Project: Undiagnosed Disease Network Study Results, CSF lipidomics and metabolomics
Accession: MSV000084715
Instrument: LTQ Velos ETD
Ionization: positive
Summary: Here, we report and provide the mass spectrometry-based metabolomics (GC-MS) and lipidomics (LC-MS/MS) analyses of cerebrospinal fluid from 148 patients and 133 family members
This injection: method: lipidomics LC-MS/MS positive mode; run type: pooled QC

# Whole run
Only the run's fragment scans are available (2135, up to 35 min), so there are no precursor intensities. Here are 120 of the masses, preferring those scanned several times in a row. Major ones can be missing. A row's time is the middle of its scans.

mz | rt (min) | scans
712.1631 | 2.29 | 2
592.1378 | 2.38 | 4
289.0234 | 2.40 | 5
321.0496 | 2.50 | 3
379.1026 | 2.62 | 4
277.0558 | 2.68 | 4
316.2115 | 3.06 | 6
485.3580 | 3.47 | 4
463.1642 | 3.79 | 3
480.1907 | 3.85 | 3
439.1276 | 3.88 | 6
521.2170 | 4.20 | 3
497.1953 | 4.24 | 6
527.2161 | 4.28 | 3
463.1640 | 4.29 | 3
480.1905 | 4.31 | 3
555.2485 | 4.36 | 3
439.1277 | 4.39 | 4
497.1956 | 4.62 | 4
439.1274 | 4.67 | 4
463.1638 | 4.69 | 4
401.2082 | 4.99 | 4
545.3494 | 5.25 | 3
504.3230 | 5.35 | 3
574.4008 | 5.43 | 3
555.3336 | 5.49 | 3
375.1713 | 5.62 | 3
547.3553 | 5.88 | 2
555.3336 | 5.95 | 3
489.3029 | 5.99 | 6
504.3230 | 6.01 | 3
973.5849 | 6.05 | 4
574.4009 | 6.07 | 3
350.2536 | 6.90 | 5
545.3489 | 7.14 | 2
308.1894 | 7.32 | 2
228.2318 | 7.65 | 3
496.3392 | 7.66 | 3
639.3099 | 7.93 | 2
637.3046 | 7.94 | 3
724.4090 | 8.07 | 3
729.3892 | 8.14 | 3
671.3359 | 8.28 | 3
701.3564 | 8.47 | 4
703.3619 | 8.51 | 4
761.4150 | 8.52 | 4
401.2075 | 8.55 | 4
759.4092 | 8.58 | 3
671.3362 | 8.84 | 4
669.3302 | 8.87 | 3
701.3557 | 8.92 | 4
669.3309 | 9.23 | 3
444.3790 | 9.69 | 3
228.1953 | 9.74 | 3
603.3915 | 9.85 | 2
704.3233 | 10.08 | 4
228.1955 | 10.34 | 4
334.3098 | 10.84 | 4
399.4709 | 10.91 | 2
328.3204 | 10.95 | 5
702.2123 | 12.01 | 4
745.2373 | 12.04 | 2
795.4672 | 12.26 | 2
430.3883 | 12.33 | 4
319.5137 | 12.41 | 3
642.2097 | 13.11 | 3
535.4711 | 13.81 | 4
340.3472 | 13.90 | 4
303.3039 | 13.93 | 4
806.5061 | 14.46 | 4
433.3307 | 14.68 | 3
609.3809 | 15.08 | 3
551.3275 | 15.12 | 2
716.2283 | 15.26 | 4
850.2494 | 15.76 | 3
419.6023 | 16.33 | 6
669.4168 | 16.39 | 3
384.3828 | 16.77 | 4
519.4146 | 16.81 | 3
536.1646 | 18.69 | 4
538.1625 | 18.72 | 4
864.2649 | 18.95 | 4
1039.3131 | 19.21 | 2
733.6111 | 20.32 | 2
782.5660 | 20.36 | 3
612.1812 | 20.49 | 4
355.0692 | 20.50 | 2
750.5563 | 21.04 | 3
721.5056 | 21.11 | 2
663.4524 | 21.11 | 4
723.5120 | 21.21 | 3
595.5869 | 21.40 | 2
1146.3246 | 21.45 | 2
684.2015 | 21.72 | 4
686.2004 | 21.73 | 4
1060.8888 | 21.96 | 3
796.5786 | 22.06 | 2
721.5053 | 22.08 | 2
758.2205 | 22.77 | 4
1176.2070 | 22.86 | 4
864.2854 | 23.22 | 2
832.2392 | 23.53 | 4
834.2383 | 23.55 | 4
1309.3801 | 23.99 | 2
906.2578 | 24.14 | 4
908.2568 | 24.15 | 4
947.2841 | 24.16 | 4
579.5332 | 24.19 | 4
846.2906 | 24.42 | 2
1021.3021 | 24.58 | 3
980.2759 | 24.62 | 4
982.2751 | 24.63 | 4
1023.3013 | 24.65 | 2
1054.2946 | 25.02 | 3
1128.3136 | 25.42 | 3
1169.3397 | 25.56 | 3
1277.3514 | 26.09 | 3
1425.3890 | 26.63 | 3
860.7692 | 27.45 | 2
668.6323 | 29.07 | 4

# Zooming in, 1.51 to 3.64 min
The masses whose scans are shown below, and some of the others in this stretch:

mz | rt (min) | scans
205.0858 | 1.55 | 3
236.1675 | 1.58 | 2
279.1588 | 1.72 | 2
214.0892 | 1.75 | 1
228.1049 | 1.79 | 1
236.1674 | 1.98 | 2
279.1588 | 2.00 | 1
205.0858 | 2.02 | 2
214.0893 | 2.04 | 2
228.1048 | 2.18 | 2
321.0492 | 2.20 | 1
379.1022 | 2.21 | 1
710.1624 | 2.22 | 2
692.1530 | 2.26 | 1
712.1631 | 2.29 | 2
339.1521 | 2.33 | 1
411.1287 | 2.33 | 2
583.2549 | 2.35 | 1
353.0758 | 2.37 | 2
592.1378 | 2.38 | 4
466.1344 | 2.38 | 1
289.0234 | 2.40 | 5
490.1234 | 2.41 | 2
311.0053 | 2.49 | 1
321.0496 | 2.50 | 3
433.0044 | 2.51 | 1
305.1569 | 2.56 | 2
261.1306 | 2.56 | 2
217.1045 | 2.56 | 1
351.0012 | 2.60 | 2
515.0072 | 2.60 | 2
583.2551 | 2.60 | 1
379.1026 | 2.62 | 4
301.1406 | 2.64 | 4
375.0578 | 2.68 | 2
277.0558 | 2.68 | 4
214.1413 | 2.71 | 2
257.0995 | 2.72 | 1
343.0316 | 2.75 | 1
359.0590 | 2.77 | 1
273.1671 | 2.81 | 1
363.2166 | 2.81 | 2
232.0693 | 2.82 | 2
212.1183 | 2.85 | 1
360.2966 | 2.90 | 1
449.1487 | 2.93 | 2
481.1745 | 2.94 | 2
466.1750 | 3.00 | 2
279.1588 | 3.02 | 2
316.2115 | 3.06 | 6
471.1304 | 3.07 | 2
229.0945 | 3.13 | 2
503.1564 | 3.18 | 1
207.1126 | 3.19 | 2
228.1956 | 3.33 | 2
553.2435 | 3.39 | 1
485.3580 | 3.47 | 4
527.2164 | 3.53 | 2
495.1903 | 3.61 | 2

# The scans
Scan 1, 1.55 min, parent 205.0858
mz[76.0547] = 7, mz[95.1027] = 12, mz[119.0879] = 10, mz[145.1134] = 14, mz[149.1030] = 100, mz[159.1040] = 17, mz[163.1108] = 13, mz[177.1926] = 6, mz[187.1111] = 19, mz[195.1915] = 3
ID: Ion formula probably C12H13O3+. A better scan would help confirm this. Some main peaks are unassigned, so the spectrum may be mixed.

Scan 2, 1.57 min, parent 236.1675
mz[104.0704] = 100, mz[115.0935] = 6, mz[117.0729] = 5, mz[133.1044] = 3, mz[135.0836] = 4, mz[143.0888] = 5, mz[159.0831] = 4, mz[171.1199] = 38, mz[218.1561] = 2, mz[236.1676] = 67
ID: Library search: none. Candidate ion formulas, none certain: C11H26NO2S+, score 0.79. If right, neutral C11H25NO2S, [M+H]+. If C11H26NO2S+: fragment formulas: 171.1199 C10H19S+, 143.0888 C8H15S+, 117.0729 C6H13S+, 104.0704 C4H10NO2+.

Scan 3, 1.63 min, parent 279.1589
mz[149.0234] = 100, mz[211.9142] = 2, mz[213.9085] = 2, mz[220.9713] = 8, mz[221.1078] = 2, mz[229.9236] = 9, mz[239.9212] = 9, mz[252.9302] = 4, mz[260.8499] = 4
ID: C16H23O4+; most likely C16H22O4 as [M+H]+. No structure assigned. A better scan would help confirm this.
Fragment ions:
149.0234 = C8H5O3+
Candidates for C16H22O4 [M+H]+, with the chance of each:
Dibutyl phthalate, CCCCOC(=O)c1ccccc1C(=O)OCCCC, p=0.15
not listed, p=0.85

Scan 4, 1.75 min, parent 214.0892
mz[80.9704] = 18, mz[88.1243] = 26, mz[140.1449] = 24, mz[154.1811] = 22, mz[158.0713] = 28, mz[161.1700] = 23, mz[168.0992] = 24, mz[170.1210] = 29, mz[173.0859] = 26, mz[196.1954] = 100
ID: Ion formula probably C10H16NO2S+. A better scan would help confirm this. Some main peaks are unassigned, so the spectrum may be mixed.

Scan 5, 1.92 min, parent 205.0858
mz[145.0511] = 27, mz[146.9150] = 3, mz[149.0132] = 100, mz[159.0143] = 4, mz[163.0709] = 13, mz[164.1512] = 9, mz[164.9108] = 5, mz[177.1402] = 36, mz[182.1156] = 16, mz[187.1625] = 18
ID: Ion formula probably C12H13O3+. A better scan would help confirm this. Some main peaks are unassigned, so the spectrum may be mixed.

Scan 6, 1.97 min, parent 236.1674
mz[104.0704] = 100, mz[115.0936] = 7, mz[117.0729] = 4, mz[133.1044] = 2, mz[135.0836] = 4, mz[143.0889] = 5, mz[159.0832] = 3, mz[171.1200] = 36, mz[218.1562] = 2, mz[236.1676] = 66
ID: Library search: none. Candidate ion formulas, none certain: C11H26NO2S+, score 0.88. If right, neutral C11H25NO2S, [M+H]+. If C11H26NO2S+: peaks explained: 171.1200 C10H19S+, 143.0889 C8H15S+, 117.0729 C6H13S+, 104.0704 C4H10NO2+.

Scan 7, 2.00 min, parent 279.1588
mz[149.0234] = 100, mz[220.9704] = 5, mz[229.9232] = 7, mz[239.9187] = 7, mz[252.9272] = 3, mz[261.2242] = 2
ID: C16H23O4+; most likely C16H22O4 as [M+H]+. No structure assigned. Class: Benzene and substituted derivatives. A better scan would help confirm this.
Fragment ions:
149.0234 = C8H5O3+
Candidates for C16H22O4 [M+H]+, with the chance of each:
Dibutyl phthalate, CCCCOC(=O)c1ccccc1C(=O)OCCCC, p=0.27
Diisobutyl phthalate, CC(C)COC(=O)c1ccccc1C(=O)OCC(C)C, p=0.07
Octyl hydrogen phthalate, CCCCCCCCOC(=O)c1ccccc1C(=O)O, p=0.06
not listed, p=0.60

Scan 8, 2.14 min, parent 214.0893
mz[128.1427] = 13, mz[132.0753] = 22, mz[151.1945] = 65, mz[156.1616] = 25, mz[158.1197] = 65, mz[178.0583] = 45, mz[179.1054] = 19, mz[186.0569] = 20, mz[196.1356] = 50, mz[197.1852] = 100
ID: Ion formula probably C10H16NO2S+. A better scan would help confirm this. Some main peaks are unassigned, so the spectrum may be mixed.

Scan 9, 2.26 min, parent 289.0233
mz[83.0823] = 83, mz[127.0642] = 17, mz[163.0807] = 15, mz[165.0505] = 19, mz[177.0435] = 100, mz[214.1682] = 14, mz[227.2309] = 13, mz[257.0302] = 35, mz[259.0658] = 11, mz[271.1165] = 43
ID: The ion is C7H15O8P2+. A better scan would help confirm this. Some main peaks are unassigned, so the spectrum may be mixed.

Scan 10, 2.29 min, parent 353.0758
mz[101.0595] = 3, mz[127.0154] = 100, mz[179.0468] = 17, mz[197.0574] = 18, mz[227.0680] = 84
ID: C9H23O10P2+; most likely C9H22O10P2 as [M+H]+. No structure assigned.
Fragment ions:
127.0154 = C2H8O4P+
179.0468 = C6H12O4P+
197.0574 = C6H14O5P+
227.0680 = C7H16O6P+
Candidates for C9H22O10P2 [M+H]+, with the chance of each:
COP(=O)(OC)OCC(CO)(CO)COP(=O)(OC)OC (in silico), p=0.18
not listed, p=0.82

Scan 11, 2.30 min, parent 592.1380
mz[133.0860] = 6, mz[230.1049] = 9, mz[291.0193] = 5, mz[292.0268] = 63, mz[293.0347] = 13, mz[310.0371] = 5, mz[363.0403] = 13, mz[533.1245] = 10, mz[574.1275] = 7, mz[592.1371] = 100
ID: The ion is best explained as C27H20F2N7O7+.
Fragment ions:
533.1245 = C25H17F2N7O5+•
574.1275 = C27H18F2N7O6+
592.1371 = C27H20F2N7O7+ precursor

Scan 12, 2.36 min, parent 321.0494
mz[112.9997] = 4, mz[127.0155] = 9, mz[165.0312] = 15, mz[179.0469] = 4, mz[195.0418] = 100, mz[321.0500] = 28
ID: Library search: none. Candidate ion formulas, none certain: C8H19O9P2+, score 0.57; C14H15ClNaO5+, score 0.16. If right, neutral C8H18O9P2, [M+H]+. If C8H19O9P2+: assigned ions: 195.0418 C6H12O5P+, 165.0312 C5H10O4P+, 127.0155 C2H8O4P+.

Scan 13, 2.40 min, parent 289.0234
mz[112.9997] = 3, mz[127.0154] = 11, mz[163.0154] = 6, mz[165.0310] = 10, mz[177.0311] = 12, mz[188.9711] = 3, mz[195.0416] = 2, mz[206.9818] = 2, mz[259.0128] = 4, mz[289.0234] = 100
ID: [M+H]+ of C7H14O8P2, probably COP1(=O)OCC2(CO1)COP(=O)(OC)OC2.
Fragment ions:
112.9997 = CH6O4P+
127.0154 = C2H8O4P+
163.0154 = C5H8O4P+
165.0310 = C5H10O4P+
177.0311 = C6H10O4P+
188.9711 = C2H7O6P2+
195.0416 = C6H12O5P+
206.9818 = C2H9O7P2+
259.0128 = C6H13O7P2+
289.0234 = C7H15O8P2+ precursor
Candidates for C7H14O8P2 [M+H]+, with the chance of each:
COP1(=O)OCC2(CO1)COP(=O)(OC)OC2, p=0.78
not listed, p=0.22

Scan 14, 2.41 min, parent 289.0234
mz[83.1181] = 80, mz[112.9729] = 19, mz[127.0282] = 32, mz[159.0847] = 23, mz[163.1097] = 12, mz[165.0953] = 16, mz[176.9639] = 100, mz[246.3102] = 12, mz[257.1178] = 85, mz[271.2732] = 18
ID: The ion is C7H15O8P2+. A better scan would help confirm this. Some main peaks are unassigned, so the spectrum may be mixed.

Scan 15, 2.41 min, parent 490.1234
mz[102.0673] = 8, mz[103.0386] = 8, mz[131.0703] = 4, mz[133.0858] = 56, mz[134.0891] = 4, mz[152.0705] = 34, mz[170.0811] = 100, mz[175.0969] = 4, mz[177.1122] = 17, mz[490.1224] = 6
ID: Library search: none. No confident formula. By mass alone: 170.0811 C8H12NO3+, 152.0705 C8H10NO2+, 133.0858 C6H13O3+, 103.0386 C4H7O3+.

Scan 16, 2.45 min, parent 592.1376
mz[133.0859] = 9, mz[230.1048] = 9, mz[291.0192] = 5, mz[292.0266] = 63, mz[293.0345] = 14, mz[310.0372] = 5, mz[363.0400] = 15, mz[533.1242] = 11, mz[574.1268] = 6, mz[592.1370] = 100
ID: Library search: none. Candidate ion formulas, none certain: C23H25F3N3O12+, score 0.09. By mass alone: 133.0859 C6H13O3+.

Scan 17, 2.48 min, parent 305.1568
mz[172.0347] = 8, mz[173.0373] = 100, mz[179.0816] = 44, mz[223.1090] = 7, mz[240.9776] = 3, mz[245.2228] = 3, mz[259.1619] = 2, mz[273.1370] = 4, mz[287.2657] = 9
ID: The ion is C12H26NaO7+. This ion alone may not settle the call. Some main peaks are unassigned, so the spectrum may be mixed.

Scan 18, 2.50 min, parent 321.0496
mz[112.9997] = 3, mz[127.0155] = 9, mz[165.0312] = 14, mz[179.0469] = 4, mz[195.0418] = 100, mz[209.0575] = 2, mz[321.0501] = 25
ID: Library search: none. Candidate ion formulas, none certain: C8H19O9P2+, score 0.31.

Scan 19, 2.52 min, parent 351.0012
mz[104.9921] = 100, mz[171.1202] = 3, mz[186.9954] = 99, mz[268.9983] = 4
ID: Reads as salt cluster ion (C8H12O8Na5+).

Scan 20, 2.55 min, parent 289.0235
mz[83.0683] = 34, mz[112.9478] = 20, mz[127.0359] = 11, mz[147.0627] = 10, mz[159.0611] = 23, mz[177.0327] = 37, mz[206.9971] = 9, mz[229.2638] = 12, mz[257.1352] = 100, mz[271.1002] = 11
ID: Ion formula probably C7H15O8P2+. A better scan would help confirm this. Some main peaks are unassigned, so the spectrum may be mixed.

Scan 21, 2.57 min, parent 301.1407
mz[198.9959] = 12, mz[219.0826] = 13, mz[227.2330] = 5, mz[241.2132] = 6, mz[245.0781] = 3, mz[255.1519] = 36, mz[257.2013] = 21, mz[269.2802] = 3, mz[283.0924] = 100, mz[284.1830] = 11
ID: The ion is C16H22NaO4+. This ion alone may not settle the call. Some main peaks are unassigned, so the spectrum may be mixed.

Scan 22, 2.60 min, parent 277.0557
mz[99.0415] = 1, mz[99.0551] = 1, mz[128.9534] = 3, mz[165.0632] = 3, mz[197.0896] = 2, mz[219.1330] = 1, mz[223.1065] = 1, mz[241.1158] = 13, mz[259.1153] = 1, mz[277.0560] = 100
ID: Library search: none. No confident formula. Mass differences fit HPO3 to 197.0896. By mass alone: 99.0551 C4H7N2O+.

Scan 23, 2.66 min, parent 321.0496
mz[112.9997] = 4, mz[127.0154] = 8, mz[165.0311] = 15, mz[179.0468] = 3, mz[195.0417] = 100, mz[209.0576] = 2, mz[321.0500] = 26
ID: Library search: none. Candidate ion formulas, none certain: C8H19O9P2+, score 0.28.

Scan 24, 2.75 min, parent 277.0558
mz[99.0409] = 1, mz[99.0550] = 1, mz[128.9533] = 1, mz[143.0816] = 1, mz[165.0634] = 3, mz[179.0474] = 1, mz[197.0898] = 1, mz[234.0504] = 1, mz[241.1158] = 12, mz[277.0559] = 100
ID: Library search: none. No confident formula. Mass differences fit HPO3 to 197.0898.

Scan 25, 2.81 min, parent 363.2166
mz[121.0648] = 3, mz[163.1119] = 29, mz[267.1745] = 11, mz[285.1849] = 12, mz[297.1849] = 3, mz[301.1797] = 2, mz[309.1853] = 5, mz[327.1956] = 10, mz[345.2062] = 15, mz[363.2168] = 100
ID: The ion is C21H31O5+. Class: Steroids and steroid derivatives.
Fragment ions:
121.0648 = C8H9O+
163.1119 = C11H15O+
267.1745 = C19H23O+
285.1849 = C19H25O2+
297.1849 = C20H25O2+
301.1797 = C19H25O3+
309.1853 = C21H25O2+
327.1956 = C21H27O3+
345.2062 = C21H29O4+
363.2168 = C21H31O5+ precursor

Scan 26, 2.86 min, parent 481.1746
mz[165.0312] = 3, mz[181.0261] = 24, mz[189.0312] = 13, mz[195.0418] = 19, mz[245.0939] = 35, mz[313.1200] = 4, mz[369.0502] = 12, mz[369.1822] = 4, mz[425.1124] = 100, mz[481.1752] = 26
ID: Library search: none. Candidate ion formulas, none certain: C20H35O9P2+, score 0.18. Mass differences fit C4H8 to 425.1124.

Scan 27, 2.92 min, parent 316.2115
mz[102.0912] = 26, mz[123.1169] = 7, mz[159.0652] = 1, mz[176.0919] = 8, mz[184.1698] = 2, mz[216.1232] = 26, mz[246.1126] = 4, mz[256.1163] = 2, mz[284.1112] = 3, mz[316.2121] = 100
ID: [M+H]+ of C16H29NO5; best candidate, uncertain: COC(=O)CCC(=O)OCCN1C(C)(C)CC(O)CC1(C)C. Class: Fatty Acyls.
Fragment ions:
102.0912 = C5H12NO+
123.1169 = C9H15+
159.0652 = C7H11O4+
176.0919 = C7H14NO4+
184.1698 = C11H22NO+
216.1232 = C10H18NO4+
316.2121 = C16H30NO5+ precursor
Candidates for C16H29NO5 [M+H]+, with the chance of each:
COC(=O)CCC(=O)OCCN1C(C)(C)CC(O)CC1(C)C, p=0.60
C=C(CC(=O)OC)OOCCN1C(C)(C)CC(O)CC1(C)C, p=0.07
COC(=O)CCC(=O)OCCN1C(C)(C)CCC(O)C1(C)C, p=0.05
not listed, p=0.28

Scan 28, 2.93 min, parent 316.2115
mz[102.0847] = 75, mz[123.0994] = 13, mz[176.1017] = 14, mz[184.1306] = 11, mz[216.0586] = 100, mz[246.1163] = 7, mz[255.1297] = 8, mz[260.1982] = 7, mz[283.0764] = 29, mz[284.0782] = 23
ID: The ion is C16H30NO5+. A better scan would help confirm this. Some main peaks are unassigned, so the spectrum may be mixed.

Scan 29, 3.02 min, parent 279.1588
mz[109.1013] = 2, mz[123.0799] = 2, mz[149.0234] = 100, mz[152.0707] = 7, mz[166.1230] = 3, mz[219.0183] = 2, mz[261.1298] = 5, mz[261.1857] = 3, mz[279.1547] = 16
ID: C16H23O4+; most likely C16H22O4 as [M+H]+. No structure assigned. A better scan would help confirm this.
Fragment ions:
149.0234 = C8H5O3+
Candidates for C16H22O4 [M+H]+, with the chance of each:
Dibutyl phthalate, CCCCOC(=O)c1ccccc1C(=O)OCCCC, p=0.08
Diisobutyl phthalate, CC(C)COC(=O)c1ccccc1C(=O)OCC(C)C, p=0.04
Octyl hydrogen phthalate, CCCCCCCCOC(=O)c1ccccc1C(=O)O, p=0.03
not listed, p=0.85

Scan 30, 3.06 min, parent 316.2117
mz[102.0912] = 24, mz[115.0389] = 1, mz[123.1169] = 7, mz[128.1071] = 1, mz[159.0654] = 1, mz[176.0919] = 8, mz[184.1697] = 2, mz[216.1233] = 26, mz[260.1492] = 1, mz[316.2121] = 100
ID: [M+H]+ of C16H29NO5; best candidate, uncertain: COC(=O)CCC(=O)OCCN1C(C)(C)CC(O)CC1(C)C. Class: Fatty Acyls.
Fragment ions:
102.0912 = C5H12NO+
115.0389 = C5H7O3+
123.1169 = C9H15+
128.1071 = C7H14NO+
159.0654 = C7H11O4+
176.0919 = C7H14NO4+
184.1697 = C11H22NO+
216.1233 = C10H18NO4+
260.1492 = C12H22NO5+
316.2121 = C16H30NO5+ precursor
Candidates for C16H29NO5 [M+H]+, with the chance of each:
COC(=O)CCC(=O)OCCN1C(C)(C)CC(O)CC1(C)C, p=0.62
C=C(CC(=O)OC)OOCCN1C(C)(C)CC(O)CC1(C)C, p=0.07
COC(=O)CCC(=O)OCCN1C(C)(C)CCC(O)C1(C)C, p=0.05
not listed, p=0.26

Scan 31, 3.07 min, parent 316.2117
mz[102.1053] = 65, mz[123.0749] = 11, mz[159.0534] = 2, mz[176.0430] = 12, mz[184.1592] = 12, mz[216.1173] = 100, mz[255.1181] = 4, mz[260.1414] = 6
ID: The ion is C16H30NO5+. A better scan would help confirm this. Some main peaks are unassigned, so the spectrum may be mixed.

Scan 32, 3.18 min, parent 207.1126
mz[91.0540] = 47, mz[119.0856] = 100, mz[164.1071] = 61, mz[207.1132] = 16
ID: Pheneturide, CCC(C(=O)NC(N)=O)c1ccccc1; C11H14N2O2, [M+H]+. No standard was run.
Fragment ions:
91.0540 = C7H7+ benzyl/tropylium
119.0856 = C9H11+ (*C(CC)c1ccccc1)
164.1071 = C10H14NO+
207.1132 = C11H15N2O2+ precursor
Candidates for C11H14N2O2 [M+H]+, with the chance of each:
Pheneturide, CCC(C(=O)NC(N)=O)c1ccccc1, p=0.91
N-carbamoyl-2-methyl-3-phenylpropanamide, CC(Cc1ccccc1)C(=O)NC(N)=O, p=0.03
not listed, p=0.06

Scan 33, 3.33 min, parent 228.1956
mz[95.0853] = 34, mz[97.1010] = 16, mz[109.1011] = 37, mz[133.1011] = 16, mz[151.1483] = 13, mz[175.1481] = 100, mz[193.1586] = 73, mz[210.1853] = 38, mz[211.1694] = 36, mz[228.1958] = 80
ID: The ion is C13H26NO2+.
Fragment ions:
95.0853 = C7H11+
97.1010 = C7H13+
109.1011 = C8H13+
133.1011 = C10H13+
151.1483 = C11H19+
175.1481 = C13H19+
193.1586 = C13H21O+
210.1853 = C13H24NO+
211.1694 = C13H23O2+
228.1958 = C13H26NO2+ precursor

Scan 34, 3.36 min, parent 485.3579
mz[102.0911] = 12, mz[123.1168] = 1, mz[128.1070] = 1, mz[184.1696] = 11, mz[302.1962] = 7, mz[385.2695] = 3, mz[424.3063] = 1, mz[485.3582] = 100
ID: C26H49N2O6+; most likely C26H48N2O6 as [M+H]+. No structure assigned. Class: Piperidines.
Fragment ions:
102.0911 = C5H12NO+
123.1168 = C9H15+
128.1070 = C7H14NO+
184.1696 = C11H22NO+
302.1962 = C15H28NO5+
385.2695 = C20H37N2O5+
424.3063 = C24H42NO5+
485.3582 = C26H49N2O6+ precursor
Candidates for C26H48N2O6 [M+H]+, with the chance of each:
CC1(C)CC(OC(=O)CCC(=O)OC2CC(C)(C)N(CCO)C(C)(C)C2)CC(C)(C)N1CCO, p=0.49
CCON1C(C)(C)CC(OC(=O)CCC(=O)OC2CC(C)(C)N(OCC)C(C)(C)C2)CC1(C)C, p=0.05
not listed, p=0.46

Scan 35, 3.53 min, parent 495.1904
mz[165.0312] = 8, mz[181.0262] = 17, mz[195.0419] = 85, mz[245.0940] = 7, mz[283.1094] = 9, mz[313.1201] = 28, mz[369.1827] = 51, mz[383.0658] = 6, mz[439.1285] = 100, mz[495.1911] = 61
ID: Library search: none. Candidate ion formulas, none certain: C21H37O9P2+, score 0.45. Mass differences fit C4H8 to 439.1285.

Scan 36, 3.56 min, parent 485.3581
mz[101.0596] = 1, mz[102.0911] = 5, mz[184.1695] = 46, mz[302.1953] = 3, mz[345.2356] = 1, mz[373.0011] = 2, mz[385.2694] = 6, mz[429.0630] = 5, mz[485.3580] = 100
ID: C26H49N2O6+; most likely C26H48N2O6 as [M+H]+. No structure assigned.
Fragment ions:
102.0911 = C5H12NO+
184.1695 = C11H22NO+
302.1953 = C15H28NO5+
385.2694 = C20H37N2O5+
485.3580 = C26H49N2O6+ precursor
Candidates for C26H48N2O6 [M+H]+, with the chance of each:
CC1(C)CC(OC(=O)CCC(=O)OC2CC(C)(C)N(CCO)C(C)(C)C2)CC(C)(C)N1CCO, p=0.49
CCON1C(C)(C)CC(OC(=O)CCC(=O)OC2CC(C)(C)N(OCC)C(C)(C)C2)CC1(C)C, p=0.05
not listed, p=0.46

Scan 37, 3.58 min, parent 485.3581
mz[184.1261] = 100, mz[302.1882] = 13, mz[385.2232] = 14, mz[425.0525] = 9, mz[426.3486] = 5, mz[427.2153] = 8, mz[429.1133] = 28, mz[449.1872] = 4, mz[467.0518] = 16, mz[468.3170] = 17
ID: The ion is C26H49N2O6+. A better scan would help confirm this.

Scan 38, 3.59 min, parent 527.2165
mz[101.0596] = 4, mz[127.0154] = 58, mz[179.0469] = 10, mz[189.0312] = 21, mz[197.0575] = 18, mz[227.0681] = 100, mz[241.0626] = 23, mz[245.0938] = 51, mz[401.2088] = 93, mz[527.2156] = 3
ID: C22H41O10P2+; most likely C22H40O10P2 as [M+H]+. No structure assigned.
Fragment ions:
127.0154 = C2H8O4P+
179.0469 = C6H12O4P+
189.0312 = C7H10O4P+
197.0575 = C6H14O5P+
227.0681 = C7H16O6P+
241.0626 = C11H14O4P+
245.0938 = C11H18O4P+
401.2088 = C20H34O6P+
527.2156 = C22H41O10P2+ precursor
Candidates for C22H40O10P2 [M+H]+, with the chance of each:
COP(=O)(OC)OCC(CO)(CO)COP(=O)(OC)Oc1ccc(C(C)(C)C)cc1C(C)(C)C (in silico), p=0.14
not listed, p=0.86

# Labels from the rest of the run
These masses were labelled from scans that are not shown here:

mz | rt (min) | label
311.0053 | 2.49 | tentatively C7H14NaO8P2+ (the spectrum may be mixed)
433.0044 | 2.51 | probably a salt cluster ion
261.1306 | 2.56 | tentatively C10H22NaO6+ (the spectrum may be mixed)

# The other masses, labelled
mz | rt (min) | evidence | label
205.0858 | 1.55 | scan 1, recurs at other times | tentatively C12H13O3+ (the spectrum may be mixed) (perhaps background, or a peak's tail)
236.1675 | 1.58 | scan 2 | no label
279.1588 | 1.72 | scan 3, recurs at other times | probably C16H22O4 [M+H]+ (perhaps background, or a peak's tail)
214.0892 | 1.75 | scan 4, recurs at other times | tentatively C10H16NO2S+ (the spectrum may be mixed) (perhaps background, or a peak's tail)
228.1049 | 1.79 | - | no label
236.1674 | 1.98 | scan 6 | no label
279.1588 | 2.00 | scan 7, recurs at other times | probably C16H22O4 [M+H]+ (perhaps background, or a peak's tail)
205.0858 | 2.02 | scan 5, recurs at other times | tentatively C12H13O3+ (the spectrum may be mixed) (perhaps background, or a peak's tail)
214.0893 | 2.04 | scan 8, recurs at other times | tentatively C10H16NO2S+ (the spectrum may be mixed) (perhaps background, or a peak's tail)
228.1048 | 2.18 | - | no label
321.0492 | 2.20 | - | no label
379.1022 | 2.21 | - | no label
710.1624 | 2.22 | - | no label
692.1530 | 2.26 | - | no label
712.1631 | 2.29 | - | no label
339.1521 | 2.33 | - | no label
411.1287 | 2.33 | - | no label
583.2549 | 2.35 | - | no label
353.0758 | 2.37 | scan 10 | probably C9H22O10P2 [M+H]+
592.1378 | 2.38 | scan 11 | C27H20F2N7O7+
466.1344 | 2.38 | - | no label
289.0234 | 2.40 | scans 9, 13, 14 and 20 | likely COP1(=O)OCC2(CO1)COP(=O)(OC)OC2, C7H14O8P2 [M+H]+, usually a lab contaminant
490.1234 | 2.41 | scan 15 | no label
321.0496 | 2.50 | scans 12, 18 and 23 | no label
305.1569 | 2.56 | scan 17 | probably C12H26NaO7+ (the spectrum may be mixed)
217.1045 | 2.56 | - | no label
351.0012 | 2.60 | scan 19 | probably a salt cluster ion
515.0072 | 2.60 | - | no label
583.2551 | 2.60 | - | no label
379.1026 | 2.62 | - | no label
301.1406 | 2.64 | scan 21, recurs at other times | probably C16H22NaO4+ (the spectrum may be mixed) (perhaps background, or a peak's tail)
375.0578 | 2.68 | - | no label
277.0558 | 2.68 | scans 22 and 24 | no label
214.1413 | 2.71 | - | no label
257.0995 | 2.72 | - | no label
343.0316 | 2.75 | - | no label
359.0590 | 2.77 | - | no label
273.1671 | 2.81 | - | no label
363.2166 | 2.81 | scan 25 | C21H31O5+
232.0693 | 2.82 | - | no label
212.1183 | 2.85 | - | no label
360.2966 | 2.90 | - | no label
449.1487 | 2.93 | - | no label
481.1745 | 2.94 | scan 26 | no label
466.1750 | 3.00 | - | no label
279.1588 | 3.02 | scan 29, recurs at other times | probably C16H22O4 [M+H]+ (perhaps background, or a peak's tail)
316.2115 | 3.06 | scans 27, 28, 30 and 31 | tentatively COC(=O)CCC(=O)OCCN1C(C)(C)CC(O)CC1(C)C, C16H29NO5 [M+H]+, usually a lab contaminant
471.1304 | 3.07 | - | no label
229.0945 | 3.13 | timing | probably [M+Na]+ of the molecule that gives 207.1126 (Pheneturide)
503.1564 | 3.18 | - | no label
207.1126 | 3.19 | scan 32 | Pheneturide, C11H14N2O2 [M+H]+
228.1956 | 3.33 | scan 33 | C13H26NO2+
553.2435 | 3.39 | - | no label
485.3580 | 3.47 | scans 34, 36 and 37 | probably C26H48N2O6 [M+H]+
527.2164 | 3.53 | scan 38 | probably C22H40O10P2 [M+H]+
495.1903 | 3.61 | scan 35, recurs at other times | no label (perhaps background, or a peak's tail)

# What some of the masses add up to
- At 3.19 min, 2 masses probably come from one molecule, Pheneturide (C11H14N2O2): 207.1126 [M+H]+ and 229.0945 [M+Na]+.